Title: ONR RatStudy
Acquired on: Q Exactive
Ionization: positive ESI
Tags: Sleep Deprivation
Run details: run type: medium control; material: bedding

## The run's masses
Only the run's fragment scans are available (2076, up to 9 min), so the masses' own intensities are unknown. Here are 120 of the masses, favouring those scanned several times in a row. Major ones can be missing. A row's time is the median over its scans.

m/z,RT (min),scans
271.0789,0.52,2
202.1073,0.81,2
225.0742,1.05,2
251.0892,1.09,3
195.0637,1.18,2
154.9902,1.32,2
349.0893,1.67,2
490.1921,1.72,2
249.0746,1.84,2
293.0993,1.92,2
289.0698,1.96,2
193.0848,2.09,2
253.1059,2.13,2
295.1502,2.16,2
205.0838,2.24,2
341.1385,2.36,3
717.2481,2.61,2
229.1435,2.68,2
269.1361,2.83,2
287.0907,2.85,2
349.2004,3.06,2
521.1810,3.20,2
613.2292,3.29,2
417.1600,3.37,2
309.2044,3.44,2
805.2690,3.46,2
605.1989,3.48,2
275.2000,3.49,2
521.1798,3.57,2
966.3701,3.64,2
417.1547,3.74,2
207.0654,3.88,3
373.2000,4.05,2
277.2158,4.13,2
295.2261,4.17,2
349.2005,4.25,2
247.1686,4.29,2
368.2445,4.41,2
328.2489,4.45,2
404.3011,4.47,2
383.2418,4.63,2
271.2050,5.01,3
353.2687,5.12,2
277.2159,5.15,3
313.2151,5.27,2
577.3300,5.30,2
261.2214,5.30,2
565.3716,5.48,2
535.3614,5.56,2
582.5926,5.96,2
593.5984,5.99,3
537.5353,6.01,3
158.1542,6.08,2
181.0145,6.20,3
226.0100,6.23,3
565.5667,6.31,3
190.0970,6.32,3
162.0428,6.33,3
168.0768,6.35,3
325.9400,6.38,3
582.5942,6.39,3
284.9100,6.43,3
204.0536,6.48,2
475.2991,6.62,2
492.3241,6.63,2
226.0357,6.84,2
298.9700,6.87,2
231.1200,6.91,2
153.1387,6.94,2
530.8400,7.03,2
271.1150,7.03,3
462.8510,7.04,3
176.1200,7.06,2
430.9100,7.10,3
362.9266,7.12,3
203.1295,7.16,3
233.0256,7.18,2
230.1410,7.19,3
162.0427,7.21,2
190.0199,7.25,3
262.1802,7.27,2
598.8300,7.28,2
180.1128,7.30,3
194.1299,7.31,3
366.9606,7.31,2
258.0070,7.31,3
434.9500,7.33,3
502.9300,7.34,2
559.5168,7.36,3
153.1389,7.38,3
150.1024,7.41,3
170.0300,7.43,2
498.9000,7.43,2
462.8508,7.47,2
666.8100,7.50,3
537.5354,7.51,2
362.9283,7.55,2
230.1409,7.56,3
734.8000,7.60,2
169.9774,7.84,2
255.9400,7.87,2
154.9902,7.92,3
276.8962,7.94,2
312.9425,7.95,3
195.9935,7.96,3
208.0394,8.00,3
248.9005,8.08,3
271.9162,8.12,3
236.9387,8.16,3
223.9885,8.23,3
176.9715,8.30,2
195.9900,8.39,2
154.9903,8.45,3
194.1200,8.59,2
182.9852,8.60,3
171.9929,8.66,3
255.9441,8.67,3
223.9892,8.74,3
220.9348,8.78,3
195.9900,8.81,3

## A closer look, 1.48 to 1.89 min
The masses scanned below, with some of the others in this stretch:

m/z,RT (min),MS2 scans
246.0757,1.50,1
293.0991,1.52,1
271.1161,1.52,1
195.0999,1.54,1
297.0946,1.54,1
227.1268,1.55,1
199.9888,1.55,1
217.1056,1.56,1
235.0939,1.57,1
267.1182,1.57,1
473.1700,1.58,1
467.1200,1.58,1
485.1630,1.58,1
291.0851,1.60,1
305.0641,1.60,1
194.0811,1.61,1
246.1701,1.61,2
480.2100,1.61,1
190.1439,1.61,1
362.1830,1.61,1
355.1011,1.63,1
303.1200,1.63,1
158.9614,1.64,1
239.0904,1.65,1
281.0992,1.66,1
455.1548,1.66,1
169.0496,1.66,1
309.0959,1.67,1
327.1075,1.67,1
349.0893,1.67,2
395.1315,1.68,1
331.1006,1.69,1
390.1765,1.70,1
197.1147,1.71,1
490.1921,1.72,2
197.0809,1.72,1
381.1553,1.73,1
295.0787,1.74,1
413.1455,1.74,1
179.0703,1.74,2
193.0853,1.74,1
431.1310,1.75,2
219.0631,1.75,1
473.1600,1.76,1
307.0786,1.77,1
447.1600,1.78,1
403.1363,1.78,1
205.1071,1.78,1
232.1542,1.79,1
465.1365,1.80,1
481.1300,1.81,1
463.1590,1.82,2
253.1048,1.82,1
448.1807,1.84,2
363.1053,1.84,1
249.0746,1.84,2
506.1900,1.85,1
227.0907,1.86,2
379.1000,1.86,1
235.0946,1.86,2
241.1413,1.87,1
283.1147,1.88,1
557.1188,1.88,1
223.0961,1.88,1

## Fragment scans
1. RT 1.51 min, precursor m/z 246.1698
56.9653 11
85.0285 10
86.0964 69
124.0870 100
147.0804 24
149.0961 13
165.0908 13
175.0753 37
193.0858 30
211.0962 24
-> Best ion formula, uncertain: C12H24NO4+.

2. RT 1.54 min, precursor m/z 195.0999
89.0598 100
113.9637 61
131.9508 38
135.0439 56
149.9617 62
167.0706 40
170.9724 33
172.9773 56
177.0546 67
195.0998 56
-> By mass alone: 89.0598 C4H9O2+.

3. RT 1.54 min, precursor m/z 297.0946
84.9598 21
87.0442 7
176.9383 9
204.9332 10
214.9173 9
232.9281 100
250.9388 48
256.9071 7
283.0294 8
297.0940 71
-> Reads as inorganic or metal-containing ion. Confidence 0.80.

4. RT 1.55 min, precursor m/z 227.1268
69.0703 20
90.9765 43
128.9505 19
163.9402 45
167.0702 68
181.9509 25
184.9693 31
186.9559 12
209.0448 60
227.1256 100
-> By mass alone: 69.0703 C5H9+.

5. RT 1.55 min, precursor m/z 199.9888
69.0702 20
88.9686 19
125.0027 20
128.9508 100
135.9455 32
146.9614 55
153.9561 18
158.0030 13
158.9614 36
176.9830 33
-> Reads as inorganic or metal-containing ion. Confidence 0.80.

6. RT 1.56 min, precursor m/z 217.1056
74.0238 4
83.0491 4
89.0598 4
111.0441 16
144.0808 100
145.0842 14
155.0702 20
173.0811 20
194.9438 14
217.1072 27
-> Best ion formula, uncertain: C10H17O5+. Much of the strong signal is not assigned to this ion.

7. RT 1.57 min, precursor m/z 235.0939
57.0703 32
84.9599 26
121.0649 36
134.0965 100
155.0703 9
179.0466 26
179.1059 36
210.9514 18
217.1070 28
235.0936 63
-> The ion is C11H16NaO4+. This ion alone may not settle the call.

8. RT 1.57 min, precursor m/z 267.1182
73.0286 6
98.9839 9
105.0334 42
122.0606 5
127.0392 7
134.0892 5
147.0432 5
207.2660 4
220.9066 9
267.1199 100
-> By mass alone: 122.0606 C7H8NO+, 73.0286 C3H5O2+. Formula candidates: C9H19N2O7+, score 0.13.

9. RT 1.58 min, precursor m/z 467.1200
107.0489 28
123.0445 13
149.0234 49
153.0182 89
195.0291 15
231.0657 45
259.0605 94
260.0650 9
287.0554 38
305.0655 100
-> C21H22O12, [M+H]+: Taxifolin 7-glucoside or an isomer (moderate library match). O=C1c2c(O)cc(OC3OC(CO)C(O)C(O)C3O)cc2OC(c2ccc(O)c(O)c2)C1O. Belongs to Flavonoids.
Peaks: 305.0655: C15H13O7+ | 287.0554: C15H11O6+ | 259.0605: C14H11O5+ | 231.0657: C13H11O4+ | 195.0291: C9H7O5+ | 153.0182: C7H5O4+ | 149.0234: C8H5O3+ | 123.0445: C7H7O2+

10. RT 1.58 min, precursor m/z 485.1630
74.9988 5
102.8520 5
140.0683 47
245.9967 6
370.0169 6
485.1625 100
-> The ion is C20H30NaO12+. This ion alone may not settle the call.

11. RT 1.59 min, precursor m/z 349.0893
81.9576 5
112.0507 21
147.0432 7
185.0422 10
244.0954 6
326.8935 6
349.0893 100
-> Likely formula C15H18O8 ([M+Na]+, ion C15H18NaO8+). Confidence 0.99.
Structure candidates for C15H18O8 [M+Na]+, most likely first: 0.07 Coumaroyl Hexoside, O=C(C=Cc1ccc(O)cc1)OC1OC(CO)C(O)C(O)C1O | 0.06 O=C(C=Cc1ccc(O)cc1)OC1C(O)C(O)C(O)C(O)C1O | 0.04 3-O-(cis-4-coumaroyl)-glucopyranose, O=C(C=Cc1ccc(O)cc1)OC1C(O)C(O)OC(CO)C1O | 0.04 O=C(O)C=Cc1ccc(OC2OC(CO)C(O)C(O)C2O)cc1 | 0.79 something else
Peaks: 349.0893: C15H18NaO8+ (precursor) | 244.0954: C11H16O6+• | 185.0422: C6H10NaO5+ | 147.0432: C9H7O2+

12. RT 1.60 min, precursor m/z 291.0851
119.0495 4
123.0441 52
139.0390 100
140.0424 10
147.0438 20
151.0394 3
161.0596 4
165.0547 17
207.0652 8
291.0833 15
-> Neutral formula C15H14O6 ([M+H]+); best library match epicatechin, SMILES Oc1cc(O)c2c(c1)OC(c1ccc(O)c(O)c1)C(O)C2. Could also be 3`,4,4`,5,7-Pentahydroxyflavan (Oc1cc(O)c2c(c1)OC(c1ccc(O)c(O)c1)CC2O). Belongs to Flavonoids.
Peaks: 291.0833: C15H15O6+ (precursor) | 207.0652: C11H11O4+ | 165.0547: C9H9O3+ | 161.0596: C10H9O2+ | 151.0394: C8H7O3+ | 147.0438: C9H7O2+ | 139.0390: C7H7O3+ | 123.0441: C7H7O2+ | 119.0495: C8H7O+

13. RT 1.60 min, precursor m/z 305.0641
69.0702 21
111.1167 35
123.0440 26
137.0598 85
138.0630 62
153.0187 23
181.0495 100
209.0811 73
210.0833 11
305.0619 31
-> By mass alone: 69.0702 C5H9+.

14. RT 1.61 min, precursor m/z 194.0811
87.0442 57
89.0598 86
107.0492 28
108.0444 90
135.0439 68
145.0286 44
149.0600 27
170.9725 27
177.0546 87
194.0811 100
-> The ion is C10H12NO3+. Confidence 0.98.
Peaks: 194.0811: C10H12NO3+ (precursor) | 177.0546: C10H9O3+ | 149.0600: C9H9O2+ | 145.0286: C9H5O2+ | 135.0439: C8H7O2+ | 108.0444: C6H6NO+ | 107.0492: C7H7O+ | 89.0598: C4H9O2+ | 87.0442: C4H7O2+

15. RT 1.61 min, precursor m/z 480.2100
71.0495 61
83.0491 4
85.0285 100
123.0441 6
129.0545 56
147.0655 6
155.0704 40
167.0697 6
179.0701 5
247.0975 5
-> Likely formula C20H30O12 ([M+NH4]+, ion C20H34NO12+). Confidence 0.98. Class: Organooxygen compounds.
Structure candidates for C20H30O12 [M+NH4]+, most likely first: 0.11 COc1ccc(OC2OC(COC3OC(C)C(O)C(O)C3O)C(O)C(O)C2O)cc1OC | 0.07 COc1ccc(OC2OC(CO)C(O)C(O)C2OC2OC(C)C(O)C(O)C2O)cc1OC (in silico) | 0.03 COc1ccc(OC2OC(COC3OC(C)C(O)C(O)C3O)C(O)C(O)C2O)c(OC)c1 (in silico) | 0.79 something else
Peaks: 247.0975: C14H15O4+ | 179.0701: C10H11O3+ | 167.0697: C9H11O3+ | 155.0704: C8H11O3+ | 147.0655: C6H11O4+ | 129.0545: C6H9O3+ | 123.0441: C7H7O2+ | 85.0285: C4H5O2+ | 83.0491: C5H7O+ | 71.0495: C4H7O+

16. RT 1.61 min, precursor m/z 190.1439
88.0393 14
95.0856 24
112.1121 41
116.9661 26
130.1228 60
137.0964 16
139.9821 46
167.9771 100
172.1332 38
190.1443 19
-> Likely formula C9H19NO3 ([M+H]+, ion C9H20NO3+). Confidence 0.95. Class: Carboxylic acids and derivatives.
Structure candidates for C9H19NO3 [M+H]+, most likely first: 0.08 CCCCCC(O)C(N)CC(=O)O (in silico) | 0.03 CCCCC(O)CC(N)CC(=O)O (in silico) | 0.89 something else
Peaks: 190.1443: C9H20NO3+ (precursor) | 172.1332: C9H18NO2+ | 137.0964: C9H13O+ | 130.1228: C7H16NO+ | 112.1121: C7H14N+ | 95.0856: C7H11+ | 88.0393: C3H6NO2+

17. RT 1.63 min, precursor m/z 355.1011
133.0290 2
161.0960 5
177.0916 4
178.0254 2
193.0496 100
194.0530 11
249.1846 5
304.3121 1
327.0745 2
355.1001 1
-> [M+H]+ of C16H18O9; a weak lead is Scopolin, COc1cc2ccc(=O)oc2cc1OC1OC(CO)C(O)C(O)C1O or something close to it. Confidence 0.62. Class: Coumarins and derivatives.
Peaks: 355.1001: C16H19O9+ (precursor) | 193.0496: C10H9O4+ | 161.0960: C11H13O+

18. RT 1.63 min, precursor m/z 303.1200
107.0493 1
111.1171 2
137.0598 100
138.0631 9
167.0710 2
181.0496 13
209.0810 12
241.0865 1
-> Likely formula C17H18O5 ([M+H]+, ion C17H19O5+). Confidence 0.95.
Peaks: 209.0810: C11H13O4+ | 181.0496: C9H9O4+ | 137.0598: C8H9O2+

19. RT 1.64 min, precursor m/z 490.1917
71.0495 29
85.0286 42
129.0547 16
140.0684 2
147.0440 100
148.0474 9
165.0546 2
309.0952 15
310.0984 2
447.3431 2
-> Likely formula C21H28O12 ([M+NH4]+, ion C21H32NO12+). Confidence 1.00. Class: Cinnamic acids and derivatives.
Peaks: 309.0952: C15H17O7+ | 147.0440: C9H7O2+ | 129.0547: C6H9O3+ | 85.0286: C4H5O2+ | 71.0495: C4H7O+

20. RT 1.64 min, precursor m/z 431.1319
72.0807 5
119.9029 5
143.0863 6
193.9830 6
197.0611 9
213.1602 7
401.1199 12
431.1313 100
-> Best ion formula, uncertain: C20H24NaO9+. This scan alone may not settle the call. Confidence 0.68.
Peaks: 431.1313: C20H24NaO9+ (precursor) | 401.1199: C19H22NaO8+ | 197.0611: C13H9O2+ | 143.0863: C11H11+

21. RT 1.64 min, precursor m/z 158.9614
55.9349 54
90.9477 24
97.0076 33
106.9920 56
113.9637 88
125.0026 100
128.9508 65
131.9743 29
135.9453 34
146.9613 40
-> Reads as salt cluster ion. Confidence 0.80.

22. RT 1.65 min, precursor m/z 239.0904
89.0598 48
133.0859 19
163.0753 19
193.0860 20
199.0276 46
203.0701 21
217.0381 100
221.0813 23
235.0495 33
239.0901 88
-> Best ion formula, uncertain: C12H15O5+. This scan alone may not settle the call.

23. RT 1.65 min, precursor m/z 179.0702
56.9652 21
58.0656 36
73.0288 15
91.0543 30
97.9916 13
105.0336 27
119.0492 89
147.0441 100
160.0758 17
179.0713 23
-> The ion is C10H11O3+. Confidence 1.00.
Peaks: 179.0713: C10H11O3+ (precursor) | 147.0441: C9H7O2+ | 119.0492: C8H7O+ | 105.0336: C7H5O+ | 91.0543: C7H7+ | 73.0288: C3H5O2+

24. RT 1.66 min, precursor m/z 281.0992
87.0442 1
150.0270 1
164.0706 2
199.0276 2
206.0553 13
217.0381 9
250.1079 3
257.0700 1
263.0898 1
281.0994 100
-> Likely formula C12H18O6 ([M+Na]+, ion C12H18NaO6+).

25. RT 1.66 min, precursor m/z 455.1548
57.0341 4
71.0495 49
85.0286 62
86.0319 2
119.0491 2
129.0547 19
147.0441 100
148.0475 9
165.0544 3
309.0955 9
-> Elutes with scan 19, and the two masses fit one molecule, C21H28O12, as [M+NH4]+ there and [M+H-H2O]+ here. That would make the ion C21H27O11+.
Peaks: 309.0955: C15H17O7+ | 147.0441: C9H7O2+ | 129.0547: C6H9O3+ | 85.0286: C4H5O2+ | 71.0495: C4H7O+

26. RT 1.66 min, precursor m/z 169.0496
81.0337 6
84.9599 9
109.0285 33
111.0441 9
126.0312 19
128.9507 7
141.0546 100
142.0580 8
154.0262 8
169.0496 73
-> Likely formula C8H8O4 ([M+H]+, ion C8H9O4+). Confidence 0.82.
Peaks: 169.0496: C8H9O4+ (precursor) | 141.0546: C7H9O3+ | 126.0312: C6H6O3+• | 111.0441: C6H7O2+ | 109.0285: C6H5O2+ | 81.0337: C5H5O+

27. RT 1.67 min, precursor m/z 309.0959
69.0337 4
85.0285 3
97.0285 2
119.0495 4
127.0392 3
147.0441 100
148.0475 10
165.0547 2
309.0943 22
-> The ion is C15H17O7+. Confidence 1.00. Class: Cinnamic acids and derivatives.
Peaks: 309.0943: C15H17O7+ (precursor) | 147.0441: C9H7O2+

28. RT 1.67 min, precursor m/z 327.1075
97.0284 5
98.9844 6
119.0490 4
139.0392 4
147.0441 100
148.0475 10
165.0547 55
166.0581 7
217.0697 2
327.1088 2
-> Appears at about the same time as scan 11, and the two masses fit one molecule, C15H18O8, as [M+Na]+ there and [M+H]+ here. Likely Coumaroyl Hexoside, O=C(C=Cc1ccc(O)cc1)OC1OC(CO)C(O)C(O)C1O or a close isomer (C15H18O8, [M+H]+). Confidence 0.79. Class: Cinnamic acids and derivatives.
Structure candidates for C15H18O8 [M+H]+, most likely first: 0.32 Coumaroyl Hexoside, O=C(C=Cc1ccc(O)cc1)OC1OC(CO)C(O)C(O)C1O | 0.07 O=C(O)C=Cc1ccc(OC2OC(CO)C(O)C(O)C2O)cc1 | 0.04 O=C(C=Cc1ccccc1O)OC1OC(CO)C(O)C(O)C1O | 0.03 O=C(C=Cc1ccc(O)cc1)OCC1OC(O)C(O)C(O)C1O | 0.03 O=c1ccc2c(o1)CC(OC1OC(CO)C(O)C(O)C1O)C=C2 | 0.51 something else
Peaks: 327.1088: C15H19O8+ (precursor) | 165.0547: C9H9O3+ | 147.0441: C9H7O2+ | 119.0490: C8H7O+ | 97.0284: C5H5O2+

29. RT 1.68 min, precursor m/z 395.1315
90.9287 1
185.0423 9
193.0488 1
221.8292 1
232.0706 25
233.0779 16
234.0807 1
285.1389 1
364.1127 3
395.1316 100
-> C17H24O9, seen as [M+Na]+. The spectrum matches Syringin, COc1cc(C=CCO)cc(OC)c1OC1OC(CO)C(O)C(O)C1O (MSI level 2). Isomers are not excluded. Compound class: Organic oxygen compounds > Organooxygen compounds.
Peaks: 395.1316: C17H24NaO9+ (precursor) | 364.1127: C16H21NaO8+• | 233.0779: C11H14NaO4+ | 232.0706: C11H13NaO4+• | 185.0423: C6H10NaO5+

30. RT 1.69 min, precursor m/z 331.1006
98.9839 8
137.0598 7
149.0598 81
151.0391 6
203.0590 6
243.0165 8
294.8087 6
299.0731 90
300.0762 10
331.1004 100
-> Neutral losses: CH4O to 299.0731. Formula candidates: C12H20NaO9+, score 0.28.

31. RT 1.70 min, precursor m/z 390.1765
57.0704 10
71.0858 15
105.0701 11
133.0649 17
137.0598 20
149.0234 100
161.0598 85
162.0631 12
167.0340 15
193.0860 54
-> Comes out with scan 29, and together they fit one molecule, C17H24O9, as [M+Na]+ there and [M+NH4]+ here. [M+NH4]+ of C17H24O9; a weak lead is Syringin, COc1cc(C=CCO)cc(OC)c1OC1OC(CO)C(O)C(O)C1O or something close to it. Confidence 0.54.
Peaks: 193.0860: C11H13O3+ | 167.0340: C8H7O4+ | 161.0598: C10H9O2+ | 149.0234: C8H5O3+ | 137.0598: C8H9O2+ | 133.0649: C9H9O+ | 105.0701: C8H9+ | 71.0858: C5H11+ | 57.0704: C4H9+

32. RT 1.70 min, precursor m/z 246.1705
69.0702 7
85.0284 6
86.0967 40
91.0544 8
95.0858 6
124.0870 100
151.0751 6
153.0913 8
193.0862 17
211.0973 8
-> Best ion formula, uncertain: C12H24NO4+.

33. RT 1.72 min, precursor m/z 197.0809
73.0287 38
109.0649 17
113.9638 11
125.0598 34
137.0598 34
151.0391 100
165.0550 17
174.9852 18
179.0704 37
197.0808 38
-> Likely formula C10H12O4 ([M+H]+, ion C10H13O4+). Confidence 0.85.
Peaks: 197.0808: C10H13O4+ (precursor) | 179.0704: C10H11O3+ | 165.0550: C9H9O3+ | 151.0391: C8H7O3+ | 137.0598: C8H9O2+ | 125.0598: C7H9O2+ | 109.0649: C7H9O+ | 73.0287: C3H5O2+

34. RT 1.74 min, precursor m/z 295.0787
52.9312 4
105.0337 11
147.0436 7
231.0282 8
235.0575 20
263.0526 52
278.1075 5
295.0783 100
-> Best ion formula, uncertain: C12H16NaO7+. Confidence 0.73.
Peaks: 295.0783: C12H16NaO7+ (precursor) | 263.0526: C11H12NaO6+ | 235.0575: C10H12NaO5+ | 147.0436: C9H7O2+ | 105.0337: C7H5O+

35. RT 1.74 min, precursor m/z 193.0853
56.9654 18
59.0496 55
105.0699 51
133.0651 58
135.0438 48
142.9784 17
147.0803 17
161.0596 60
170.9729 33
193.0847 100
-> The ion is C11H13O3+. Confidence 1.00.
Peaks: 193.0847: C11H13O3+ (precursor) | 161.0596: C10H9O2+ | 147.0803: C10H11O+ | 135.0438: C8H7O2+ | 133.0651: C9H9O+ | 105.0699: C8H9+ | 59.0496: C3H7O+

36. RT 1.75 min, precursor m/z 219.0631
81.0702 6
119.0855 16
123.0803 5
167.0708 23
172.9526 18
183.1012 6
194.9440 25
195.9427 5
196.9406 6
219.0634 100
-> Elutes with scan 33, and together they fit one molecule, C10H12O4, as [M+H]+ there and [M+Na]+ here. The ion is then C10H12NaO4+.

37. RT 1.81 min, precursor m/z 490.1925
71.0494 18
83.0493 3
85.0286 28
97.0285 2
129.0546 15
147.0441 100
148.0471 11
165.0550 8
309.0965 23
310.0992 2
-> Likely formula C21H28O12 ([M+NH4]+, ion C21H32NO12+). Confidence 1.00. Class: Cinnamic acids and derivatives.
Peaks: 309.0965: C15H17O7+ | 165.0550: C9H9O3+ | 147.0441: C9H7O2+ | 129.0546: C6H9O3+ | 85.0286: C4H5O2+ | 71.0494: C4H7O+

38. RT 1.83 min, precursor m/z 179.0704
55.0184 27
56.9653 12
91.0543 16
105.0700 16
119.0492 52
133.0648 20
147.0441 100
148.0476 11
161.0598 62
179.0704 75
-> Comes out with scan 33, and the two masses fit one molecule, C10H12O4, as [M+H]+ there and [M+H-H2O]+ here. Going by this scan only: Neutral formula C10H10O3 ([M+H]+); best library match Coniferyl aldehyde, SMILES COc1cc(C=CC=O)ccc1O. Compound class: Benzenoids / Phenols.
Peaks: 179.0704: C10H11O3+ (precursor) | 161.0598: C10H9O2+ | 147.0441: C9H7O2+ coumaroyl acylium | 133.0648: C9H9O+ | 119.0492: C8H7O+ | 105.0700: C8H9+ | 91.0543: C7H7+ benzyl/tropylium | 55.0184: C3H3O+

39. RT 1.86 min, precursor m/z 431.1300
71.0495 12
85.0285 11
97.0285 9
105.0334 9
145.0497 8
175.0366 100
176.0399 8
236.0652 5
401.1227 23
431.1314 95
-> Likely formula C20H24O9 ([M+Na]+, ion C20H24NaO9+). Confidence 0.85.
Structure candidates for C20H24O9 [M+Na]+, most likely first: 0.15 COc1cc(C(=O)C(CO)Oc2ccc(C(O)C(O)CO)cc2OC)ccc1O (in silico) | 0.85 something else
Peaks: 431.1314: C20H24NaO9+ (precursor) | 401.1227: C19H22NaO8+ | 175.0366: C8H8NaO3+ | 145.0497: C6H9O4+ | 105.0334: C7H5O+ | 97.0285: C5H5O2+ | 85.0285: C4H5O2+ | 71.0495: C4H7O+

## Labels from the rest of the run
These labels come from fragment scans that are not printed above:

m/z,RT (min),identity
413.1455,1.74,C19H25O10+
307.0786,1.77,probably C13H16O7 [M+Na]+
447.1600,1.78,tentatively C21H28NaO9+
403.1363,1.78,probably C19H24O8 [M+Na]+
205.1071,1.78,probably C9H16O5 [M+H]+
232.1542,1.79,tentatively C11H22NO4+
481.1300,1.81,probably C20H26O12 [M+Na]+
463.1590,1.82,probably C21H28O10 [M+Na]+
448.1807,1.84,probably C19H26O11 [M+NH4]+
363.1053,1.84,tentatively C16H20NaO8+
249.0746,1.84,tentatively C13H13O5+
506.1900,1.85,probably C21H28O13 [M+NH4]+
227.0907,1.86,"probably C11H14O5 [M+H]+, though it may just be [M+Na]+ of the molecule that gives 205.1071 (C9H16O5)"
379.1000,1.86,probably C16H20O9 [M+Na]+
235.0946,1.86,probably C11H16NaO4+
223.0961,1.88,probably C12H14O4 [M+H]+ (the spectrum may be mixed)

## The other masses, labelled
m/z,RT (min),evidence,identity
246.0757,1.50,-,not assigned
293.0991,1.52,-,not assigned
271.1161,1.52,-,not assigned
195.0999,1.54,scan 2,not assigned
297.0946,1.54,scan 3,probably an inorganic or metal-containing ion
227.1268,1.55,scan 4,not assigned
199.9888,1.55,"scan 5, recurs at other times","probably an inorganic or metal-containing ion (perhaps background, or a peak's tail)"
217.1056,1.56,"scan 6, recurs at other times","tentatively C10H17O5+ (the spectrum may be mixed) (perhaps background, or a peak's tail)"
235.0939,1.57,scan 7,probably C11H16NaO4+
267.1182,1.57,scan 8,not assigned
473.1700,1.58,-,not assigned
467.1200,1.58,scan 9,"tentatively Taxifolin 7-glucoside or an isomer, C21H22O12 [M+H]+"
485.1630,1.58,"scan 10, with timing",probably [M+Na]+ of the molecule that gives 480.2100 (C20H30O12)
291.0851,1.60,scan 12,"putatively epicatechin or an isomer, C15H14O6 [M+H]+"
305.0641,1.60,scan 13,not assigned
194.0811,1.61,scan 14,C10H12NO3+
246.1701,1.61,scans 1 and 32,tentatively C12H24NO4+
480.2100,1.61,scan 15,probably C20H30O12 [M+NH4]+
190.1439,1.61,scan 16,probably C9H19NO3 [M+H]+
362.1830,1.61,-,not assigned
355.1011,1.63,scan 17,"tentatively Scopolin or an isomer, C16H18O9 [M+H]+"
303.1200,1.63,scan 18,probably C17H18O5 [M+H]+
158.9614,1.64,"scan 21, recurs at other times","probably a salt cluster ion (perhaps background, or a peak's tail)"
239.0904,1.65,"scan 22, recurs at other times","tentatively C12H15O5+ (perhaps background, or a peak's tail)"
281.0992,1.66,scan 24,probably C12H18O6 [M+Na]+
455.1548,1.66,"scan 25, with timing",probably [M+H-H2O]+ of the molecule that gives 490.1921 (C21H28O12)
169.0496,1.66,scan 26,probably C8H8O4 [M+H]+
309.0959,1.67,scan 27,C15H17O7+
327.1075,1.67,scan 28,"likely Coumaroyl Hexoside or an isomer, C15H18O8 [M+H]+"
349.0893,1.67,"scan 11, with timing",probably [M+Na]+ of the molecule that gives 327.1075 (likely Coumaroyl Hexoside or an isomer)
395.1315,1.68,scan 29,"putatively Syringin or an isomer, C17H24O9 [M+Na]+"
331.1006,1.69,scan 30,not assigned
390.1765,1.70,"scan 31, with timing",probably [M+NH4]+ of the molecule that gives 395.1315 (putatively Syringin or an isomer)
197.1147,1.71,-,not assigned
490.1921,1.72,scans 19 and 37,probably C21H28O12 [M+NH4]+
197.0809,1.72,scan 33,probably C10H12O4 [M+H]+
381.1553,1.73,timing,probably [M+H]+ of the molecule that gives 403.1363 (C19H24O8)
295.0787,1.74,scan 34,tentatively C12H16NaO7+
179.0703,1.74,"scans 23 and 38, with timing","putatively Coniferyl aldehyde, C10H10O3 [M+H]+, though it may just be [M+H-H2O]+ of the molecule that gives 197.0809 (C10H12O4)"
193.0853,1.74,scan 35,C11H13O3+
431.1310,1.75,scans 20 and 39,probably C20H24O9 [M+Na]+
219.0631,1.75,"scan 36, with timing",probably [M+Na]+ of the molecule that gives 197.0809 (C10H12O4)
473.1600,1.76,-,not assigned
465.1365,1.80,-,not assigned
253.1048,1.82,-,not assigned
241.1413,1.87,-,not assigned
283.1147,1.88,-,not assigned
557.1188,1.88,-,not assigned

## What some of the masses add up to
- At 1.61 min, 2 masses probably come from one molecule, C20H30O12: 480.2100 [M+NH4]+ and 485.1630 [M+Na]+.
- At 1.67 min, 2 masses probably come from one molecule, likely Coumaroyl Hexoside or an isomer (C15H18O8): 327.1075 [M+H]+ and 349.0893 [M+Na]+.
- At 1.68 min, 2 masses probably come from one molecule, putatively Syringin or an isomer (C17H24O9): 395.1315 [M+Na]+ and 390.1765 [M+NH4]+.
- At 1.72 min, 2 masses probably come from one molecule, C21H28O12: 490.1921 [M+NH4]+ and 455.1548 [M+H-H2O]+.
- At 1.72 min, 2 masses probably come from one molecule, C10H12O4: 197.0809 [M+H]+ and 219.0631 [M+Na]+.
- At 1.78 min, 2 masses probably come from one molecule, C19H24O8: 403.1363 [M+Na]+ and 381.1553 [M+H]+.